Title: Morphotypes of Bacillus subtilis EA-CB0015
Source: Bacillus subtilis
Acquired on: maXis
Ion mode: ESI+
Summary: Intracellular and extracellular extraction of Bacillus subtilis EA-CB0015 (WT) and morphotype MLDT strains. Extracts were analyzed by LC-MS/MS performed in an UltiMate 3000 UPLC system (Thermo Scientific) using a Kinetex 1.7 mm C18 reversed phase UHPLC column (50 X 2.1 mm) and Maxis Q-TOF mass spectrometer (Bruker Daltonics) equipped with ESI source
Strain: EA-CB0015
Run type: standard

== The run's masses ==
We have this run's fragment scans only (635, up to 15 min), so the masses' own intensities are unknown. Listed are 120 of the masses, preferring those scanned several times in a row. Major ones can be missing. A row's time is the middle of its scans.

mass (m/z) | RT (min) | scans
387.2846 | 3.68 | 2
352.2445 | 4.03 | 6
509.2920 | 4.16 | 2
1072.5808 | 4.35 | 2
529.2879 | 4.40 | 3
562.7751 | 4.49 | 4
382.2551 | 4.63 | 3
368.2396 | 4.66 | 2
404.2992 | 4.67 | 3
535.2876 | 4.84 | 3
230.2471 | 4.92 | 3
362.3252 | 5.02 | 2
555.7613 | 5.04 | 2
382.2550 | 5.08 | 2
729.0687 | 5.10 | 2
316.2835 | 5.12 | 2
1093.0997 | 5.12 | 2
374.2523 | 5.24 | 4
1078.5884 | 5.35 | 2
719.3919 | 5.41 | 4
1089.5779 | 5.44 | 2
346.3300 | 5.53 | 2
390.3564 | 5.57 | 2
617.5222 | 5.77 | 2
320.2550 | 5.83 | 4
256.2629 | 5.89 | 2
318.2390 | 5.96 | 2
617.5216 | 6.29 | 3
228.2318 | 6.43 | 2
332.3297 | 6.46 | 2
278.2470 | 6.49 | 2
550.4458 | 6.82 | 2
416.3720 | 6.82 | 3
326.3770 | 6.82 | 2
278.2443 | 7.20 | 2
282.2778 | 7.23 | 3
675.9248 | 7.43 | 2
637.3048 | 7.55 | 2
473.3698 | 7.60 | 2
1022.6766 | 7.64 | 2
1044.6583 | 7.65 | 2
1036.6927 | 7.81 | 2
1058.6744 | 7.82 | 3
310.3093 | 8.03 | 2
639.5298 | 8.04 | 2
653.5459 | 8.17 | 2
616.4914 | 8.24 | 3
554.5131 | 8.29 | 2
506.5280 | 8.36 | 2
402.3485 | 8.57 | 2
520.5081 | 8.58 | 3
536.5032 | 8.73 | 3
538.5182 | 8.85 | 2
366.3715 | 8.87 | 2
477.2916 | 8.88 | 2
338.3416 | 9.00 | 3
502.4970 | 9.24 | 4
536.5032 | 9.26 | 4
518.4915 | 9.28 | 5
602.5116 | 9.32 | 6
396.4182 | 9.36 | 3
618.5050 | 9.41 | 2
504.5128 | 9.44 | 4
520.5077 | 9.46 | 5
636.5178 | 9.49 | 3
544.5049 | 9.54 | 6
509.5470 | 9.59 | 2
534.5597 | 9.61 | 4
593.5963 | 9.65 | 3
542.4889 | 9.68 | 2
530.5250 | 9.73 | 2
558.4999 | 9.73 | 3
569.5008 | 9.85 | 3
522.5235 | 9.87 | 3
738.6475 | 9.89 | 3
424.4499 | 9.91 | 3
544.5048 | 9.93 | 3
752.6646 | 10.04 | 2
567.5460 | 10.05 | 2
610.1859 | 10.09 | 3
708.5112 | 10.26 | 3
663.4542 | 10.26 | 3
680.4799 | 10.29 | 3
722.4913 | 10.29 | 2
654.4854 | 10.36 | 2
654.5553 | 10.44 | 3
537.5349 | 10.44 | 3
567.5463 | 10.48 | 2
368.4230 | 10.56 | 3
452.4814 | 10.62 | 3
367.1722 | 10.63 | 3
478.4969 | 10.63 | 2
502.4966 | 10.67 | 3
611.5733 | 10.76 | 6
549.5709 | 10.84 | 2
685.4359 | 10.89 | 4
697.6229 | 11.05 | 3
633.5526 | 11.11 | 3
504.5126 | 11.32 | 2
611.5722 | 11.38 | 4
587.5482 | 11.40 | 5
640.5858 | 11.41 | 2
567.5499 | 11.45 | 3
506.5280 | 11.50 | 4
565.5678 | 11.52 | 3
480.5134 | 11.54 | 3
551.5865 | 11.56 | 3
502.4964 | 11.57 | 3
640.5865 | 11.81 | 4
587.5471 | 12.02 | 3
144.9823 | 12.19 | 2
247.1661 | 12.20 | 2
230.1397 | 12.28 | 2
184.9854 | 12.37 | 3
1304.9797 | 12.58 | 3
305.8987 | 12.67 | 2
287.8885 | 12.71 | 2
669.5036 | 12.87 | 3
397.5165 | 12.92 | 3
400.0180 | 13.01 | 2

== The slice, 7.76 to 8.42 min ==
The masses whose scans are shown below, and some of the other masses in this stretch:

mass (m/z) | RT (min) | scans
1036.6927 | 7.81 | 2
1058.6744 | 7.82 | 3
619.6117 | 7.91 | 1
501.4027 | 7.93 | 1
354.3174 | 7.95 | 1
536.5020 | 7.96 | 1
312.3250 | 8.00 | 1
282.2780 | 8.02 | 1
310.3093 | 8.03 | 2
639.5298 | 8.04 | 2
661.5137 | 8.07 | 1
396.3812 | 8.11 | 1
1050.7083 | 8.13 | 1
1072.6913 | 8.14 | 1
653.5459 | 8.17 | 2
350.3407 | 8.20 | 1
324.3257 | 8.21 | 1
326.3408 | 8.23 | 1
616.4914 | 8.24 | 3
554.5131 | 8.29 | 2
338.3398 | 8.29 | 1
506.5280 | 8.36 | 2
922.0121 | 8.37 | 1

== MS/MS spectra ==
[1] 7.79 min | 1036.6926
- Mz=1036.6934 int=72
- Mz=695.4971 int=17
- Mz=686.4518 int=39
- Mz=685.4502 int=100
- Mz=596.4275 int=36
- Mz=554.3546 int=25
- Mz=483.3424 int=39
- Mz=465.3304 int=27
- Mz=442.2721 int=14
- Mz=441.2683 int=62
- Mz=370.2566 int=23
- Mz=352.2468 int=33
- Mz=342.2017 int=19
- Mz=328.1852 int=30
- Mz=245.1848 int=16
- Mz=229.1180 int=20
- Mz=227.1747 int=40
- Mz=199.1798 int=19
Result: C53H94N7O13+; most likely C53H93N7O13 as [M+H]+. No structure assigned.
Candidates for C53H93N7O13 [M+H]+, with the chance of each:
- Surfactin C, CC(C)CCCCCCCCCC1CC(O)=NC(CCC(=O)O)C(O)=NC(CC(C)C)C(O)=NC(CC(C)C)C(O)=NC(C(C)C)C(O)=NC(CC(=O)O)C(O)=NC(CC(C)C)C(O)=NC(CC(C)C)C(=O)O1 11%
- CCCCCCCCCCCCC1CC(=O)NC(CCC(=O)O)C(=O)NC(CC(C)C)C(=O)NC(CC(C)C)C(=O)NC(C(C)C)C(=O)NC(CC(=O)O)C(=O)NC(CC(C)C)C(=O)NC(CC(C)C)C(=O)O1 11%
- CCC(C)CCCCCCCCC1CC(O)=NC(CCC(=O)O)C(O)=NC(CC(C)C)C(O)=NC(CC(C)C)C(O)=NC(C(C)C)C(O)=NC(CC(=O)O)C(O)=NC(CC(C)C)C(O)=NC(CC(C)C)C(=O)O1 6%
- CC(C)CCCCCCCCCCC1OC(=O)C(CC(C)C)NC(=O)C(CC(C)C)NC(=O)C(CC(=O)O)NC(=O)C(C(C)C)NC(=O)C(CC(C)C)NC(=O)C(CC(C)C)NC(=O)C(CCC(=O)O)NC1=O 4%
- not listed 68%
Annotated peaks:
- 1036.6934 = C53H94N7O13+ precursor
- 229.1180 = C10H17N2O4+

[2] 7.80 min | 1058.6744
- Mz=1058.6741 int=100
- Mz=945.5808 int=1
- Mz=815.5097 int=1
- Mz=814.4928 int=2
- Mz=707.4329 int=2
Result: Elutes with scan 1, and together they fit one molecule, C53H93N7O13, as [M+H]+ there and [M+Na]+ here. Tentatively CCCCCCCCCCCCCC1CC(=O)NC(CCC(=O)O)C(=O)NC(C(C)C)C(=O)NC(CC(C)C)C(=O)NC(C(C)C)C(=O)NC(CC(=O)O)C(=O)NC(CC(C)C)C(=O)NC(CC(C)C)C(=O)O1 or a related isomer (C53H93N7O13, [M+Na]+). Class: Peptidomimetics.

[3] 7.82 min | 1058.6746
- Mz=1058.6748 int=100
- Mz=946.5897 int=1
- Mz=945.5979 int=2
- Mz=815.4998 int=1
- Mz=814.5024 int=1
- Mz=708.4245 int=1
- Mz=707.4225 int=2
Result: Elutes with scan 1, and together they fit one molecule, C53H93N7O13, as [M+H]+ there and [M+Na]+ here. That would make the ion C53H93N7NaO13+.
Candidates for C53H93N7O13 [M+Na]+, with the chance of each:
- Surfactin C, CC(C)CCCCCCCCCC1CC(O)=NC(CCC(=O)O)C(O)=NC(CC(C)C)C(O)=NC(CC(C)C)C(O)=NC(C(C)C)C(O)=NC(CC(=O)O)C(O)=NC(CC(C)C)C(O)=NC(CC(C)C)C(=O)O1 5%
- CCCCCCCCCCCCC1CC(=O)NC(CCC(=O)O)C(=O)NC(CC(C)C)C(=O)NC(CC(C)C)C(=O)NC(C(C)C)C(=O)NC(CC(=O)O)C(=O)NC(CC(C)C)C(=O)NC(CC(C)C)C(=O)O1 4%
- CCC(C)CCCCCCCCC1CC(O)=NC(CCC(=O)O)C(O)=NC(CC(C)C)C(O)=NC(CC(C)C)C(O)=NC(C(C)C)C(O)=NC(CC(=O)O)C(O)=NC(CC(C)C)C(O)=NC(CC(C)C)C(=O)O1 4%
- CCC(C)CCCCCCCCC1CC(=O)NC(CCC(=O)O)C(=O)NC(CC(C)C)C(=O)NC(CC(C)C)C(=O)NC(C(C)C)C(=O)NC(CC(=O)O)C(=O)NC(CC(C)C)C(=O)NC(C(C)CC)C(=O)O1 3%
- not listed 84%

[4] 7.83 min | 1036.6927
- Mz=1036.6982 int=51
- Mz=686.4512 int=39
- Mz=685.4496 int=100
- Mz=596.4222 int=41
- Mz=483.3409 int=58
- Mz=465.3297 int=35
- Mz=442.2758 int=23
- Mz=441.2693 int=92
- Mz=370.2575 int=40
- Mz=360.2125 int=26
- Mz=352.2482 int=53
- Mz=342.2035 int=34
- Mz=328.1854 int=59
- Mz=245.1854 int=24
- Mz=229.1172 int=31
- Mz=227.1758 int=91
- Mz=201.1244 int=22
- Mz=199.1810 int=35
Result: Comes out with scan 2, and the two masses fit one molecule, C53H93N7O13, as [M+Na]+ there and [M+H]+ here. That would make the ion C53H94N7O13+.
Candidates for C53H93N7O13 [M+H]+, with the chance of each:
- Surfactin C, CC(C)CCCCCCCCCC1CC(O)=NC(CCC(=O)O)C(O)=NC(CC(C)C)C(O)=NC(CC(C)C)C(O)=NC(C(C)C)C(O)=NC(CC(=O)O)C(O)=NC(CC(C)C)C(O)=NC(CC(C)C)C(=O)O1 11%
- CCCCCCCCCCCCC1CC(=O)NC(CCC(=O)O)C(=O)NC(CC(C)C)C(=O)NC(CC(C)C)C(=O)NC(C(C)C)C(=O)NC(CC(=O)O)C(=O)NC(CC(C)C)C(=O)NC(CC(C)C)C(=O)O1 11%
- CCC(C)CCCCCCCCC1CC(O)=NC(CCC(=O)O)C(O)=NC(CC(C)C)C(O)=NC(CC(C)C)C(O)=NC(C(C)C)C(O)=NC(CC(=O)O)C(O)=NC(CC(C)C)C(O)=NC(CC(C)C)C(=O)O1 6%
- CC(C)CCCCCCCCCCC1OC(=O)C(CC(C)C)NC(=O)C(CC(C)C)NC(=O)C(CC(=O)O)NC(=O)C(C(C)C)NC(=O)C(CC(C)C)NC(=O)C(CC(C)C)NC(=O)C(CCC(=O)O)NC1=O 4%
- not listed 68%
Annotated peaks:
- 1036.6982 = C53H94N7O13+ precursor
- 227.1758 = C12H23N2O2+
- 201.1244 = C9H17N2O3+
- 199.1810 = C11H23N2O+

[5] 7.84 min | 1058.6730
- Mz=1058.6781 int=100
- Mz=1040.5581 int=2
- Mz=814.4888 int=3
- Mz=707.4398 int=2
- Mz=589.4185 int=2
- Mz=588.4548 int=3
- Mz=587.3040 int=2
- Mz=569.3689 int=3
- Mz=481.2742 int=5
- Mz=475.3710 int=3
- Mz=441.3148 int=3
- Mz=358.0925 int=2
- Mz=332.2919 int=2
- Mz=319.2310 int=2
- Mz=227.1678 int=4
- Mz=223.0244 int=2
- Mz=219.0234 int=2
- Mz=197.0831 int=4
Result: Elutes with scan 1, and the two masses fit one molecule, C53H93N7O13, as [M+H]+ there and [M+Na]+ here. That would make the ion C53H93N7NaO13+.

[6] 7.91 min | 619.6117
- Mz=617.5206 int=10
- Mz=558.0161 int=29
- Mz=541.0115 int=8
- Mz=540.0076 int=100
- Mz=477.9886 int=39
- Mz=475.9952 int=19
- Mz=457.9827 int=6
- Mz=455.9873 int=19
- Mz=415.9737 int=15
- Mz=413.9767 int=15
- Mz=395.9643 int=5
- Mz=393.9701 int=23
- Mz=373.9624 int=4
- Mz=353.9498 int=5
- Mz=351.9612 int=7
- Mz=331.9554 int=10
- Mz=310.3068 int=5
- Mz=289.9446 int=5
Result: Reads as inorganic or metal-containing ion.

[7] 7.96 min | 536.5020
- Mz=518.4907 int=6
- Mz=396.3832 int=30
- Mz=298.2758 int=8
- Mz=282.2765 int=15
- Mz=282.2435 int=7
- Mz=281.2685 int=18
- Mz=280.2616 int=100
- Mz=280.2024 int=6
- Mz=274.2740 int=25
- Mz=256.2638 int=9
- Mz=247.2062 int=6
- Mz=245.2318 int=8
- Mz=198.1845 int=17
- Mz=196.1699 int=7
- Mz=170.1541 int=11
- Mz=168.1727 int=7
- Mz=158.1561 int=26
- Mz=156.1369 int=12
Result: Composition C34H66NO3+; not identified further.

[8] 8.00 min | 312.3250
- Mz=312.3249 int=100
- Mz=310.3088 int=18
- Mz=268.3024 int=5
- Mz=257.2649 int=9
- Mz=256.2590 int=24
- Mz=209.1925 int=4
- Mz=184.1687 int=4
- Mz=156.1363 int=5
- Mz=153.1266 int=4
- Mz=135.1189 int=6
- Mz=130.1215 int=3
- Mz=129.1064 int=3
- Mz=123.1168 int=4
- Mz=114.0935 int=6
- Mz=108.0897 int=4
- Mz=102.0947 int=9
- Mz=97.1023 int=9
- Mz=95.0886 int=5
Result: Ion formula probably C20H42NO+. A better scan would help confirm this.

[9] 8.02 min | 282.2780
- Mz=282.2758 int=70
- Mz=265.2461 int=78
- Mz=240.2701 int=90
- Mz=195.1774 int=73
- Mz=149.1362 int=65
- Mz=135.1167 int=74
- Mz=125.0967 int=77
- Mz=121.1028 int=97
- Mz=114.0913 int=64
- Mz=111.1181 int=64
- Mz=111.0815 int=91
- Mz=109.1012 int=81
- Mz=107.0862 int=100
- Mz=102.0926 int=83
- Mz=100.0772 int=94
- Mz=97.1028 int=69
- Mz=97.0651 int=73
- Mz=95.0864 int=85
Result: Mass differences fit C2H2O to 240.2701. Formula candidates: C18H36NO+ 0.85. Assuming C18H36NO+: fragments: 240.2701 C16H34N+, 135.1167 C10H15+, 125.0967 C8H13O+, 121.1028 C9H13+, 114.0913 C6H12NO+, 111.1181 C8H15+, 111.0815 C7H11O+, 109.1012 C8H13+, 107.0862 C8H11+, 102.0926 C5H12NO+, 100.0772 C5H10NO+, 97.1028 C7H13+, 97.0651 C6H9O+, 95.0864 C7H11+.

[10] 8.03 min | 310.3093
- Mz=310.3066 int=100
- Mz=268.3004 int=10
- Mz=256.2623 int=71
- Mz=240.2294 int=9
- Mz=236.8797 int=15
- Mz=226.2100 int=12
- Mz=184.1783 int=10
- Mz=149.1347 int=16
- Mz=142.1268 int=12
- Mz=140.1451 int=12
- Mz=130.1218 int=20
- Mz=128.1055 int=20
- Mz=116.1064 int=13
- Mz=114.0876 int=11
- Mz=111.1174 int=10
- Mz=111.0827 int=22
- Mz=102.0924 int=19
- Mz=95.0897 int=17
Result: Mass differences fit C2H2O to 268.3004. Low-mass fragments fit 111.1174 C8H15+.

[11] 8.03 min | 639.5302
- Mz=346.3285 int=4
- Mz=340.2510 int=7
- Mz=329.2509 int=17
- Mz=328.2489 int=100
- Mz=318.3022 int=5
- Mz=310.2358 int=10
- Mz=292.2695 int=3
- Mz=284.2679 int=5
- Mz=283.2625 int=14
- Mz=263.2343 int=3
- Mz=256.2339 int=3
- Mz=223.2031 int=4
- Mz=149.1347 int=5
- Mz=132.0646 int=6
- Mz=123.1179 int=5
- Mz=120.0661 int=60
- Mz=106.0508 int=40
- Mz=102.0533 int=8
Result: Low-mass fragments fit 132.0646 C5H10NO3+, 123.1179 C9H15+, 120.0661 C4H10NO3+.

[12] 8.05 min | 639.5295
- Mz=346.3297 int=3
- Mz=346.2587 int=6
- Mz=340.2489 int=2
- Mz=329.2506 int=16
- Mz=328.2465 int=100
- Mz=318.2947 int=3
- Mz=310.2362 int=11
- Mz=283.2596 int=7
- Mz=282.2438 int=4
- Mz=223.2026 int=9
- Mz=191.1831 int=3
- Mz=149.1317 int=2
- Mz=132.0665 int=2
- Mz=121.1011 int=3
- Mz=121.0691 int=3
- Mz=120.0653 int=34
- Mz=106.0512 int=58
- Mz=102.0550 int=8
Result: Low-mass fragments fit 120.0653 C4H10NO3+, 102.0550 C4H8NO2+. Formula candidates: C37H71N2O6+ 0.13.

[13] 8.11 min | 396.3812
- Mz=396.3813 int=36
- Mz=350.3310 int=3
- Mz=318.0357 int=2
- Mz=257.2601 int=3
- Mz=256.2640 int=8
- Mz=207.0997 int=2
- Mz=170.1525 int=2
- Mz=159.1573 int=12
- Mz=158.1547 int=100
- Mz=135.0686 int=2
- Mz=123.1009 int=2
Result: Formula candidates: C25H50NO2+ 0.52. The first would be C25H49NO2 as [M+H]+. Assuming C25H50NO2+: assigned ions: 256.2640 C16H34NO+, 158.1547 C9H20NO+.

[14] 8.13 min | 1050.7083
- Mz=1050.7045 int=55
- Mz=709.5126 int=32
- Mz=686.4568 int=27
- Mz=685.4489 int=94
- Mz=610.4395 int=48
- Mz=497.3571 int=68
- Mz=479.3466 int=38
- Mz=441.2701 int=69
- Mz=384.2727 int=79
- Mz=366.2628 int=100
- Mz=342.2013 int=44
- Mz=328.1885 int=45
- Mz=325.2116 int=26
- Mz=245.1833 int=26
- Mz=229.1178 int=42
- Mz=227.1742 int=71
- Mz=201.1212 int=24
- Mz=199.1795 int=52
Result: [M+H]+ of C54H95N7O13; probably Surfactin D, CC(C)CCCCCCCCCCC1CC(=O)NC(CCC(=O)O)C(=O)NC(CC(C)C)C(=O)NC(CC(C)C)C(=O)NC(C(C)C)C(=O)NC(CC(=O)O)C(=O)NC(CC(C)C)C(=O)NC(CC(C)C)C(=O)O1 or a near isomer.
Candidates for C54H95N7O13 [M+H]+, with the chance of each:
- Surfactin D, CC(C)CCCCCCCCCCC1CC(=O)NC(CCC(=O)O)C(=O)NC(CC(C)C)C(=O)NC(CC(C)C)C(=O)NC(C(C)C)C(=O)NC(CC(=O)O)C(=O)NC(CC(C)C)C(=O)NC(CC(C)C)C(=O)O1 5%
- CCCCCCCCCCCCCC1CC(=O)NC(CCC(=O)O)C(=O)NC(CC(C)C)C(=O)NC(CC(C)C)C(=O)NC(C(C)C)C(=O)NC(CC(=O)O)C(=O)NC(CC(C)C)C(=O)NC(CC(C)C)C(=O)O1 (in silico) 4%
- CCCC1NC(=O)C(CCC(=O)O)NC(=O)CC(CCCCCCCCCCCC(C)C)OC(=O)C(C(C)C)NC(=O)C(CC(C)C)NC(=O)C(CC(=O)O)NC(=O)C(CC(C)C)NC(=O)C(CC(C)C)NC1=O 4%
- not listed 87%
Annotated peaks:
- 1050.7045 = C54H96N7O13+ precursor
- 229.1178 = C10H17N2O4+

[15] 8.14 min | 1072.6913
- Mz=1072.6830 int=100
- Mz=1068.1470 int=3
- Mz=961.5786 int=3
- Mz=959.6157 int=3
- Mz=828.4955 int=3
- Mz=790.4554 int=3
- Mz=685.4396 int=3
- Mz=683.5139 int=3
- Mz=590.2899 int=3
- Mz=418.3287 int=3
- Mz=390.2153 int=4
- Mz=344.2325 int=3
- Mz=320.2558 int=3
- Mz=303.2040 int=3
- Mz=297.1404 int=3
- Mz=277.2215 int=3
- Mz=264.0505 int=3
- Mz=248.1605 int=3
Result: Appears at about the same time as scan 14, and together they fit one molecule, C54H95N7O13, as [M+H]+ there and [M+Na]+ here. The ion is then C54H95N7NaO13+.

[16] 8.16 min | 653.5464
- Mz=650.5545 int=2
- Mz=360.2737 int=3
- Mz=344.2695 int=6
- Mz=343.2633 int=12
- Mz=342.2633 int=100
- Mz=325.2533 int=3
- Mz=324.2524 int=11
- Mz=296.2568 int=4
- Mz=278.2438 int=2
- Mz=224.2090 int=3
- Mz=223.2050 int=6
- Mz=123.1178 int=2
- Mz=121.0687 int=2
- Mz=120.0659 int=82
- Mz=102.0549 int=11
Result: Low-mass fragments fit 120.0659 C4H10NO3+, 102.0549 C4H8NO2+. Formula candidates: C38H73N2O6+ 0.14.

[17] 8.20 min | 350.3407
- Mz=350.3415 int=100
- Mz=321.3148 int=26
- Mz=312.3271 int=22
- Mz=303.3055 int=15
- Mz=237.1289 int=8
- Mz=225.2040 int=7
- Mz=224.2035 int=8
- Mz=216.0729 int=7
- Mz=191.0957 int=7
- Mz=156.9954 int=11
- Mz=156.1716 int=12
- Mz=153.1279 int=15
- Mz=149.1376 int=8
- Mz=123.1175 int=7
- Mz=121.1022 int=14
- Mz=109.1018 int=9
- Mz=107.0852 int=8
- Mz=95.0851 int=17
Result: Ion formula probably C23H44NO+.
Annotated peaks:
- 350.3415 = C23H44NO+ precursor
- 321.3148 = C22H41O+ (loss of CH3N)
- 312.3271 = C20H42NO+ (loss of C3H2)
- 303.3055 = C22H39+ (loss of CH5NO)
- 224.2035 = C14H26NO+
- 153.1279 = C10H17O+
- 123.1175 = C9H15+
- 121.1022 = C9H13+
- 109.1018 = C8H13+
- 107.0852 = C8H11+
- 95.0851 = C7H11+

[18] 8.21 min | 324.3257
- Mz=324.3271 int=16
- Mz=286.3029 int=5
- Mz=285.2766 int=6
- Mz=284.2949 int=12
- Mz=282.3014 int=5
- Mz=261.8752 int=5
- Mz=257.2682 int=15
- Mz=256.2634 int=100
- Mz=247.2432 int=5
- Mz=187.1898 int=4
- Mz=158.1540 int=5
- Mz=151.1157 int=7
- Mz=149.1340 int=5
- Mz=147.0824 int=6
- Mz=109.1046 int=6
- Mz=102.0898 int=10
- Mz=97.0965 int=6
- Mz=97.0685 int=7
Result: C21H42NO+; most likely C21H41NO as [M+H]+. No structure assigned.
Annotated peaks:
- 324.3271 = C21H42NO+ precursor
- 284.2949 = C18H38NO+ (loss of C3H4)
- 256.2634 = C16H34NO+ (loss of C5H8)
- 247.2432 = C18H31+
- 158.1540 = C9H20NO+
- 149.1340 = C11H17+

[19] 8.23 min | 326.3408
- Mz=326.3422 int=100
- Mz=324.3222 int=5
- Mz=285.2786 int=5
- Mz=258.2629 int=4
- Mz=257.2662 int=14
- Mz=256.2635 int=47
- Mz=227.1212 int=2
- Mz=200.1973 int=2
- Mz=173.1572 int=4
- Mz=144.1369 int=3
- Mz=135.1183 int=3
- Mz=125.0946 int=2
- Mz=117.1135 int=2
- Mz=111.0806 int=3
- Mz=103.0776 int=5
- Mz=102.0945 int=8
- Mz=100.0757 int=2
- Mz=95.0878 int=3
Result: C21H44NO+; most likely C21H43NO as [M+H]+. No structure assigned.
Candidates for C21H43NO [M+H]+, with the chance of each:
- amylamine-C16:0, CCCCCCCCCCCCCCCC(=O)NCCCCC 14%
- N-(3-methylbutyl)hexadecanamide, CCCCCCCCCCCCCCCC(=O)NCCC(C)C 8%
- N-hexadecylpentanamide, CCCCCCCCCCCCCCCCNC(=O)CCCC 5%
- not listed 73%
Annotated peaks:
- 326.3422 = C21H44NO+ precursor
- 256.2635 = C16H34NO+ (loss of C5H10)
- 135.1183 = C10H15+
- 111.0806 = C7H11O+
- 100.0757 = C5H10NO+

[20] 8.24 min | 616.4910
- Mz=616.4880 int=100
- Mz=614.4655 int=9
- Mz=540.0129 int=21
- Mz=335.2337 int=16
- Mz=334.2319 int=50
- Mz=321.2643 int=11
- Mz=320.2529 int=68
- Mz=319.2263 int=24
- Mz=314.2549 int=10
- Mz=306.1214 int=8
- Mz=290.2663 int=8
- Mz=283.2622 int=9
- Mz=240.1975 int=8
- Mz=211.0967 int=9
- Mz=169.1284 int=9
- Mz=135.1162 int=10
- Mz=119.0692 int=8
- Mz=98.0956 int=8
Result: Low-mass fragments fit 119.0692 C5H11O3+, 98.0956 C6H12N+.

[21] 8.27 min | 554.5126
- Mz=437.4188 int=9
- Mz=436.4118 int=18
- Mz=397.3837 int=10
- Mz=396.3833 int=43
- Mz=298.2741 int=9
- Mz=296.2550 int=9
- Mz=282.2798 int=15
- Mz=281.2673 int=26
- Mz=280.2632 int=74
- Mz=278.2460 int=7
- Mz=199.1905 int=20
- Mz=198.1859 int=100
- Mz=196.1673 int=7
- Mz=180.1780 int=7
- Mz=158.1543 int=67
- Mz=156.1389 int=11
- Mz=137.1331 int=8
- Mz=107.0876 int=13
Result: C34H68NO4+; most likely C34H67NO4 as [M+H]+. No structure assigned.
Annotated peaks:
- 437.4188 = C32H53+
- 396.3833 = C25H50NO2+
- 298.2741 = C18H36NO2+
- 282.2798 = C18H36NO+
- 280.2632 = C18H34NO+
- 198.1859 = C12H24NO+
- 158.1543 = C9H20NO+
- 156.1389 = C9H18NO+
- 137.1331 = C10H17+

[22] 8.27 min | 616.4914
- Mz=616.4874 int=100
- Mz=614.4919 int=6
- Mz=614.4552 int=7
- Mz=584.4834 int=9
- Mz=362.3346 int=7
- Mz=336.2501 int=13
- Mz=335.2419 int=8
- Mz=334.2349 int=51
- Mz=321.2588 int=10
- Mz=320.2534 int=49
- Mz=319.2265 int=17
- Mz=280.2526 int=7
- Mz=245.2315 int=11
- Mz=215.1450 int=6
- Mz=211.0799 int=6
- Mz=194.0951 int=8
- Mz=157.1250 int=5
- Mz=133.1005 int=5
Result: No annotation.

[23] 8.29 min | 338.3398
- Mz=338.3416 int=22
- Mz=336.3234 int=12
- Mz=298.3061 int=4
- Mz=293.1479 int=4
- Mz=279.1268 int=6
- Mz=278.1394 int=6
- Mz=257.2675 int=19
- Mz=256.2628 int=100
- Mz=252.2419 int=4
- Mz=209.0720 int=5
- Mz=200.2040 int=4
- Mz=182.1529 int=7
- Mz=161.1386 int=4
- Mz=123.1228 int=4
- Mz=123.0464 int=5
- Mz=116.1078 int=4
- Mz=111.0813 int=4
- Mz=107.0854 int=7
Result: [M+H]+ of C22H43NO; probably N-cyclohexylhexadecanamide, CCCCCCCCCCCCCCCC(=O)NC1CCCCC1 or a near isomer. Class: Fatty Acyls. A better scan would help confirm this.
Annotated peaks:
- 338.3416 = C22H44NO+ precursor
- 256.2628 = C16H34NO+ (loss of C6H10)
- 182.1529 = C11H20NO+
- 107.0854 = C8H11+

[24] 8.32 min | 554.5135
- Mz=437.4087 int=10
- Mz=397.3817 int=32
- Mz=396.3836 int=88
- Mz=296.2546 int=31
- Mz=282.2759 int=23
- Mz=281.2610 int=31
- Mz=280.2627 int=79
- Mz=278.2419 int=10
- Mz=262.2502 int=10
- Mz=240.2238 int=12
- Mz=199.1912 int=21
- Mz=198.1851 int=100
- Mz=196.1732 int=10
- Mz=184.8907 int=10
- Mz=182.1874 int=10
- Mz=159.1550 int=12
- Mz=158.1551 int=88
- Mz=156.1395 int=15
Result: Formula candidates: C34H68NO4+ 0.64. Assuming C34H68NO4+: peaks explained: 396.3836 C25H50NO2+, 280.2627 C18H34NO+, 198.1851 C12H24NO+, 158.1551 C9H20NO+, 156.1395 C9H18NO+.

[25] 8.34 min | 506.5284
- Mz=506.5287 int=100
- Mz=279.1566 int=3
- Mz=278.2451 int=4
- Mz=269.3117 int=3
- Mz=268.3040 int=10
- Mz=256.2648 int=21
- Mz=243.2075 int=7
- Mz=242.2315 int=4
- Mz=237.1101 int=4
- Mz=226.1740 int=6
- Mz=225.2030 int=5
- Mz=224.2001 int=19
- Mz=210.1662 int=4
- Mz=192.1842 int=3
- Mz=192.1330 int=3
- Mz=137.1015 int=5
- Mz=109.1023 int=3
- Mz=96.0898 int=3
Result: C34H68NO+; most likely C34H67NO as [M+H]+. No structure assigned.

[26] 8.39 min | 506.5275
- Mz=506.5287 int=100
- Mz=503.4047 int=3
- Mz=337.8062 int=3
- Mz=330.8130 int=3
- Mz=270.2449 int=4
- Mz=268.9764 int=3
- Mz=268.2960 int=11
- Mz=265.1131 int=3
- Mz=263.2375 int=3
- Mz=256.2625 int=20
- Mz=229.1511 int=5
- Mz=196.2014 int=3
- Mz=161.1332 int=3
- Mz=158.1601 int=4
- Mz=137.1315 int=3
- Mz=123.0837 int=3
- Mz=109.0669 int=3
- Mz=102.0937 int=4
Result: C34H68NO+; most likely C34H67NO as [M+H]+. No structure assigned.

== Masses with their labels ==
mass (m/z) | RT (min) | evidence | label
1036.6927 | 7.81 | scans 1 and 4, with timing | probably [M+H]+ of the molecule that gives 1058.6744 (C53H93N7O13)
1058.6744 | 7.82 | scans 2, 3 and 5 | tentatively CCCCCCCCCCCCCC1CC(=O)NC(CCC(=O)O)C(=O)NC(C(C)C)C(=O)NC(CC(C)C)C(=O)NC(C(C)C)C(=O)NC(CC(=O)O)C(=O)NC(CC(C)C)C(=O)NC(CC(C)C)C(=O)O1 or an isomer, C53H93N7O13 [M+Na]+
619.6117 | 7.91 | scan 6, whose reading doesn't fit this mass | unknown
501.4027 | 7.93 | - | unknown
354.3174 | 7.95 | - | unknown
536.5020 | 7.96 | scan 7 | probably C34H66NO3+
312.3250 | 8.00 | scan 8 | tentatively C20H42NO+
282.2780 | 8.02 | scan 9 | unknown
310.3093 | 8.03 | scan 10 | unknown
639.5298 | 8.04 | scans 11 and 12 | unknown
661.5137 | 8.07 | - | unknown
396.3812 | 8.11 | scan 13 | unknown
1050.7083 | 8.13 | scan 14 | likely Surfactin D or an isomer, C54H95N7O13 [M+H]+
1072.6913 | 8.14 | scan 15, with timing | probably [M+Na]+ of the molecule that gives 1050.7083 (likely Surfactin D or an isomer)
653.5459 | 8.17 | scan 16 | unknown
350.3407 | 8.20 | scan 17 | tentatively C23H44NO+
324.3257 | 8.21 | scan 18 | probably C21H41NO [M+H]+
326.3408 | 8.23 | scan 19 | probably C21H43NO [M+H]+
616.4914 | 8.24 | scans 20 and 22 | unknown
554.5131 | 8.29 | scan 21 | probably C34H67NO4 [M+H]+
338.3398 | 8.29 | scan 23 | likely N-cyclohexylhexadecanamide or an isomer, C22H43NO [M+H]+, usually a lab contaminant
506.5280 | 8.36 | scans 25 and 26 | probably C34H67NO [M+H]+
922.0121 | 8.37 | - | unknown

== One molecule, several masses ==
- At 7.82 min, 2 masses probably come from one molecule, tentatively CCCCCCCCCCCCCC1CC(=O)NC(CCC(=O)O)C(=O)NC(C(C)C)C(=O)NC(CC(C)C)C(=O)NC(C(C)C)C(=O)NC(CC(=O)O)C(=O)NC(CC(C)C)C(=O)NC(CC(C)C)C(=O)O1 or an isomer (C53H93N7O13): 1058.6744 [M+Na]+ and 1036.6927 [M+H]+.
- At 8.13 min, 2 masses probably come from one molecule, likely Surfactin D or an isomer (C54H95N7O13): 1050.7083 [M+H]+ and 1072.6913 [M+Na]+.